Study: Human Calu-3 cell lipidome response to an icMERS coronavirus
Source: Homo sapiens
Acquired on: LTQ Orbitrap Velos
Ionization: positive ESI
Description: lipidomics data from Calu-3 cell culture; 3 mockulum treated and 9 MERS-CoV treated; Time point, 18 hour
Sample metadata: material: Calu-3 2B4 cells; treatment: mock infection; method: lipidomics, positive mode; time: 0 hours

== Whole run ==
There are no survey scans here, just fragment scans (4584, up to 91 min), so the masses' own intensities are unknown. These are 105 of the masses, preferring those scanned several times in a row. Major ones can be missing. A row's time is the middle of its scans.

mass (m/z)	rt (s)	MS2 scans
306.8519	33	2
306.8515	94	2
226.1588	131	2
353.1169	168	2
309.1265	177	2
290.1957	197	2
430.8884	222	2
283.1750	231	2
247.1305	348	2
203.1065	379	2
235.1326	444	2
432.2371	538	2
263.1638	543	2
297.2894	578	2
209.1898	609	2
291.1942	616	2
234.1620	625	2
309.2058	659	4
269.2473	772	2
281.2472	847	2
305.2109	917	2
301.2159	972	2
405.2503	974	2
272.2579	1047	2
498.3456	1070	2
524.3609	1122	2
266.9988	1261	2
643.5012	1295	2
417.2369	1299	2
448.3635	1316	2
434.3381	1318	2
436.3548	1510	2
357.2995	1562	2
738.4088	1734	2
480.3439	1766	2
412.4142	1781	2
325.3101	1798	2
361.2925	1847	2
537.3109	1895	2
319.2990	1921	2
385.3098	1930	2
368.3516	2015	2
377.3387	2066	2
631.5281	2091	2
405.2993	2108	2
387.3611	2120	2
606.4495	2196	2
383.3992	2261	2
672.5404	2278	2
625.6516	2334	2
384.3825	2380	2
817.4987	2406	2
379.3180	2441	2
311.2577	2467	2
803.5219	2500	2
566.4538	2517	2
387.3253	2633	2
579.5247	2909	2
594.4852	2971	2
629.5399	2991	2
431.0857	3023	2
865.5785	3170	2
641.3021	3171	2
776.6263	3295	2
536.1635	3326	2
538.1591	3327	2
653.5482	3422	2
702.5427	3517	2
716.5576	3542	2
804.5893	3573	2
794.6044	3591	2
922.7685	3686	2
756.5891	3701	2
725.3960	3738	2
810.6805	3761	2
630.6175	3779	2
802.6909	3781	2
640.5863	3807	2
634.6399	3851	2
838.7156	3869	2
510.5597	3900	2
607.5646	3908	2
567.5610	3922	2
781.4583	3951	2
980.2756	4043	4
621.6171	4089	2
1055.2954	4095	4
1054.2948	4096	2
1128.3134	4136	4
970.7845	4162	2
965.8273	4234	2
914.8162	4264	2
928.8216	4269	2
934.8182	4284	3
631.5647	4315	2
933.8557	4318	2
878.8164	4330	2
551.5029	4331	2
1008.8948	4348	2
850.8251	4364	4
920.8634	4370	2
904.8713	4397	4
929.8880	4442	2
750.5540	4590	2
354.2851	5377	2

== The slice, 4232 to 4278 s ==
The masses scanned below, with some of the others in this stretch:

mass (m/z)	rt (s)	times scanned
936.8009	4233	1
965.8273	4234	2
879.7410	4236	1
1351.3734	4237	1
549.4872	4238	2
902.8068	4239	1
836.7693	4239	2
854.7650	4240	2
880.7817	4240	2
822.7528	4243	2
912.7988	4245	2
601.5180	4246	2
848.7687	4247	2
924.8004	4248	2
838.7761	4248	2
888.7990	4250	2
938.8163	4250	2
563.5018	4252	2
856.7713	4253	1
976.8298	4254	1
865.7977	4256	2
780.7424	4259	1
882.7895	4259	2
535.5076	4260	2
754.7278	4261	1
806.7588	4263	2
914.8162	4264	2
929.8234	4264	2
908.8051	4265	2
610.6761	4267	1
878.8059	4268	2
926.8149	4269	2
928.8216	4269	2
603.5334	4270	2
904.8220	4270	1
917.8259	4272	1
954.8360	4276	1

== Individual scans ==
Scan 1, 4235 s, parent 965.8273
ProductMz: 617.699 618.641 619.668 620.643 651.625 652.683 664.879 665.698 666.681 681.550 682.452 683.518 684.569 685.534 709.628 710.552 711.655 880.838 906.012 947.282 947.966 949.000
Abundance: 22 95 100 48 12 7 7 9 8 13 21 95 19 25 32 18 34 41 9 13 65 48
Best ion formula, uncertain: C61H109N2O6+. Another ion of the same compound would help confirm this.

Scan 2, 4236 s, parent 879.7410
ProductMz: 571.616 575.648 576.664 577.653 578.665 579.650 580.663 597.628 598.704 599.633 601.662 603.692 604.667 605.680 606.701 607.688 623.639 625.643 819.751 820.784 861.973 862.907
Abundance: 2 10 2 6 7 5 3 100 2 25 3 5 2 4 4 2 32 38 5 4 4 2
Best ion formula, uncertain: C57H99O6+. A better scan would help confirm this.

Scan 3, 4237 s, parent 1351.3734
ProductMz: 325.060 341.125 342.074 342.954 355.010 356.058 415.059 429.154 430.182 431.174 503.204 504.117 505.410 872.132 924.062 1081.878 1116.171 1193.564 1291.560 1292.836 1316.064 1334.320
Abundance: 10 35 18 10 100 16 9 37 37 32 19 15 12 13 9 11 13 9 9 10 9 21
Reads as siloxane background ion. A better scan would help confirm this. (p = 0.93)

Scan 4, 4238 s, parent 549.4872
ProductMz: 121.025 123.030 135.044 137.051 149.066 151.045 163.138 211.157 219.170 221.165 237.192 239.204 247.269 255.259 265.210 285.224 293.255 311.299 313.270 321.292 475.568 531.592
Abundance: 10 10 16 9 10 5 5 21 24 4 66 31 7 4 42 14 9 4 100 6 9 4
Best ion formula, uncertain: C35H65O4+. A better scan would help confirm this. Much of the strong signal is not assigned to this ion.

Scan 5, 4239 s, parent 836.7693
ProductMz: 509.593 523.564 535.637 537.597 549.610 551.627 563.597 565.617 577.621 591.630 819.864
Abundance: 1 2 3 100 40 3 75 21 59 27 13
Composition C52H102NO6+; not identified further. A better scan would help confirm this.

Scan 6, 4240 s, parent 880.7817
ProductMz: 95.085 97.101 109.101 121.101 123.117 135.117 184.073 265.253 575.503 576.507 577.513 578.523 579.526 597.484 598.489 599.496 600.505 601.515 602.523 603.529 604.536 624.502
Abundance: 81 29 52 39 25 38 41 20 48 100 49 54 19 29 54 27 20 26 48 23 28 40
By mass alone: 135.117 C10H15+, 123.117 C9H15+, 121.101 C9H13+, 109.101 C8H13+, 97.101 C7H13+, 95.085 C7H11+. No formula scored well. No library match.

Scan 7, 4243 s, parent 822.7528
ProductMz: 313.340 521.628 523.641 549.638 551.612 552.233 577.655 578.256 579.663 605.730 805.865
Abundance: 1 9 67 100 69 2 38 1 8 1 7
Composition C51H100NO6+; not identified further. A better scan would help confirm this.

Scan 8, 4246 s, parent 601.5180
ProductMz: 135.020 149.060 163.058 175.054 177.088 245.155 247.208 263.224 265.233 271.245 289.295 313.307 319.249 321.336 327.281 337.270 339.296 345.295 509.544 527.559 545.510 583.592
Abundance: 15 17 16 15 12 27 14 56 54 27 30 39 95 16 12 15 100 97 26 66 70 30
Composition C39H69O4+; not identified further. A better scan would help confirm this. Much of the strong signal is not assigned to this ion.

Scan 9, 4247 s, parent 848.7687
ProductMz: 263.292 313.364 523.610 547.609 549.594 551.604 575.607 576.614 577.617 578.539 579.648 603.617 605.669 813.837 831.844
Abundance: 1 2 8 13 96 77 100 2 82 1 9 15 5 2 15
Best ion formula, uncertain: C53H102NO6+. A better scan would help confirm this.

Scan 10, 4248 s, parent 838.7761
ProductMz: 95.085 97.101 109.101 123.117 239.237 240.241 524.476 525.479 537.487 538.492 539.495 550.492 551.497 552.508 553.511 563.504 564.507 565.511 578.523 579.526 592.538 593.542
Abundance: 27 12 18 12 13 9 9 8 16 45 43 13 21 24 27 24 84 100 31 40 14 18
Best ion formula, uncertain: C52H102NO6+. What was isolated is the M+2 isotope of that ion.

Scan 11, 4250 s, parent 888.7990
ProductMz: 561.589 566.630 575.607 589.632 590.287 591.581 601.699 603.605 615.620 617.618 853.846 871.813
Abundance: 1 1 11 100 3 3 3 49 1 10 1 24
Composition C56H106NO6+; not identified further. A better scan would help confirm this.

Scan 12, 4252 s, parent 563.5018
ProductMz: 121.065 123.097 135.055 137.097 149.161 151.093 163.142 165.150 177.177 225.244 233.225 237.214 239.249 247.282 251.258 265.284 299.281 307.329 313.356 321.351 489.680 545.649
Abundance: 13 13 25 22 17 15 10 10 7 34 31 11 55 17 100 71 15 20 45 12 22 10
Composition C36H67O4+; not identified further. A better scan would help confirm this.

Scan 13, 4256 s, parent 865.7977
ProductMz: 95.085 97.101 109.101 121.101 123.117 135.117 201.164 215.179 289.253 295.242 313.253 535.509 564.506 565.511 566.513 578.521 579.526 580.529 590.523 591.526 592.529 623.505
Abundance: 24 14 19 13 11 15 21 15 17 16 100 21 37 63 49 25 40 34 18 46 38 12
Best ion formula, uncertain: C53H105N2O6+. Another ion of the same compound would help confirm this. (p = 0.67).
Assigned peaks:
592.529 C37H70NO4+
580.529 C36H70NO4+
566.513 C35H68NO4+
535.509 C35H67O3+
313.253 C22H33O+
295.242 C22H31+
289.253 C20H33O+
215.179 C16H23+
201.164 C15H21+
135.117 C10H15+
123.117 C9H15+
121.101 C9H13+
109.101 C8H13+
97.101 C7H13+
95.085 C7H11+

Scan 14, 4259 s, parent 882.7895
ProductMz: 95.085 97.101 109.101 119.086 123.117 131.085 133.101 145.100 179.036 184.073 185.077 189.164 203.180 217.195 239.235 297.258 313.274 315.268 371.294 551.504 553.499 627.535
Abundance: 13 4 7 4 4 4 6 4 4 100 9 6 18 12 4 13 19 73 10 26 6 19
By mass alone: 133.101 C10H13+, 109.101 C8H13+, 95.085 C7H11+. No formula scored well. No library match.

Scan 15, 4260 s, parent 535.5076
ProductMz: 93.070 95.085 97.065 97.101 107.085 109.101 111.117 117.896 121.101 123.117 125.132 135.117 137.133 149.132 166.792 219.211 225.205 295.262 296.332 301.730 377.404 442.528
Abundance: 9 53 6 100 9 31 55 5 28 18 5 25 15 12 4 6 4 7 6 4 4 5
Best ion formula, uncertain: C35H67O3+. (p = 0.58).
Assigned peaks:
219.211 C16H27+
149.132 C11H17+
137.133 C10H17+
135.117 C10H15+
125.132 C9H17+
123.117 C9H15+
121.101 C9H13+
111.117 C8H15+
109.101 C8H13+
107.085 C8H11+
97.101 C7H13+
97.065 C6H9O+
95.085 C7H11+
93.070 C7H9+

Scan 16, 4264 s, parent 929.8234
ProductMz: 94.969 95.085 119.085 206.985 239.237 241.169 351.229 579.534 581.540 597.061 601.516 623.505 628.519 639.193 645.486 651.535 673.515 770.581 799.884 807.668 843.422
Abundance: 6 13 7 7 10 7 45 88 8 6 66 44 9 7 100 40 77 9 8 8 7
Best ion formula, uncertain: C58H109N2O6+. Another ion of the same compound would help confirm this.

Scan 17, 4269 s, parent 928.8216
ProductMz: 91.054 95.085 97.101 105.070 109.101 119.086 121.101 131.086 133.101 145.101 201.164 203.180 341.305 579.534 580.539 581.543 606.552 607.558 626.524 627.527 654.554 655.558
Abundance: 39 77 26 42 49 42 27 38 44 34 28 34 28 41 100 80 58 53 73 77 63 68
Composition C59H108NO6+; not identified further. (p = 0.97) Class: Glycerolipids. What was isolated is the M+2 isotope of that ion.

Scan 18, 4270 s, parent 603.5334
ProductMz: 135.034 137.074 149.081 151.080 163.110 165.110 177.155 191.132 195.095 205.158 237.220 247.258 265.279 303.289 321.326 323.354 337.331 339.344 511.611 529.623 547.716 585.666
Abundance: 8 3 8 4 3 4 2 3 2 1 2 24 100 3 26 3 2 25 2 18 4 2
Composition C39H71O4+; not identified further. A better scan would help confirm this. Much of the strong signal is not assigned to this ion.

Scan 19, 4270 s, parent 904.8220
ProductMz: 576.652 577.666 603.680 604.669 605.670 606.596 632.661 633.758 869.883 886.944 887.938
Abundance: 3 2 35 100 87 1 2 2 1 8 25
Composition C57H108NO6+; not identified further. What was isolated is the M+2 isotope of that ion.

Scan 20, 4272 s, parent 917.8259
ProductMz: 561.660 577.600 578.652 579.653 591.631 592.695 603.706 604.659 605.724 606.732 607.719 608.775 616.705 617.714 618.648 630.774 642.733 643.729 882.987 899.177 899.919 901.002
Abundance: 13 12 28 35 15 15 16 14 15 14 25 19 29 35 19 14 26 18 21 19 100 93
Best ion formula, uncertain: C57H109N2O6+. A better scan would help confirm this.

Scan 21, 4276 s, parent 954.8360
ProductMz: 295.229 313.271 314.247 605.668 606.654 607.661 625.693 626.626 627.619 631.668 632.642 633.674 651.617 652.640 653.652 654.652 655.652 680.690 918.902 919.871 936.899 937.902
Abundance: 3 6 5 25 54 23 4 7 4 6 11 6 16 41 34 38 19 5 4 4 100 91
Best ion formula, uncertain: C61H110NO6+. What was isolated is the M+2 isotope of that ion.

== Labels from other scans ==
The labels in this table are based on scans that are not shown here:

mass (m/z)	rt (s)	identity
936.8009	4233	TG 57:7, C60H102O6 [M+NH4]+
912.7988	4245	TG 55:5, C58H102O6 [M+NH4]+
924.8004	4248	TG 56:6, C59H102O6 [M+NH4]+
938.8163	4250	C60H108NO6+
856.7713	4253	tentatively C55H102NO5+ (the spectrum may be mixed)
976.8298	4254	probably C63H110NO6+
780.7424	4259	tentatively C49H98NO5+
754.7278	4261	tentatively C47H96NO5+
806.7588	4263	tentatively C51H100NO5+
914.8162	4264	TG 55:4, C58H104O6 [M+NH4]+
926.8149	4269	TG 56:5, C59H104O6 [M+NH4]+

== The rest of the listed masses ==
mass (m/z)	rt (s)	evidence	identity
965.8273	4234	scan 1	tentatively C61H109N2O6+
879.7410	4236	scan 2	tentatively C57H99O6+
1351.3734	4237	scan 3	probably a siloxane background ion
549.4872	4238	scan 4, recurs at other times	tentatively C35H65O4+ (the spectrum may be mixed) (perhaps background, or a peak's tail)
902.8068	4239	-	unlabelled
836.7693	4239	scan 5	probably C52H102NO6+
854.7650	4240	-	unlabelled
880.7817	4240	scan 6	unlabelled
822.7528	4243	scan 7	probably C51H100NO6+
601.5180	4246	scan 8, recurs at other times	probably C39H69O4+ (the spectrum may be mixed) (perhaps background, or a peak's tail)
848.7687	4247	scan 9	tentatively C53H102NO6+
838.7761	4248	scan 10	perhaps an isotope peak of C52H102NO6+
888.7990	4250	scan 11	probably C56H106NO6+
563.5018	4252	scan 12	probably C36H67O4+
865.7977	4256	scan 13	tentatively C53H105N2O6+
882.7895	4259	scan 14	unlabelled
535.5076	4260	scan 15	tentatively C35H67O3+
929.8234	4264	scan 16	tentatively C58H109N2O6+
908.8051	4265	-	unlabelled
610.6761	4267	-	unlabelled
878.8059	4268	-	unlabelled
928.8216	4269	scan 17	perhaps an isotope peak of C59H108NO6+
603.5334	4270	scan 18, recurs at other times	probably C39H71O4+ (the spectrum may be mixed) (perhaps background, or a peak's tail)
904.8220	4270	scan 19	perhaps an isotope peak of C57H108NO6+
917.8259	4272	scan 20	tentatively C57H109N2O6+
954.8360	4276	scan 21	perhaps an isotope peak of C61H110NO6+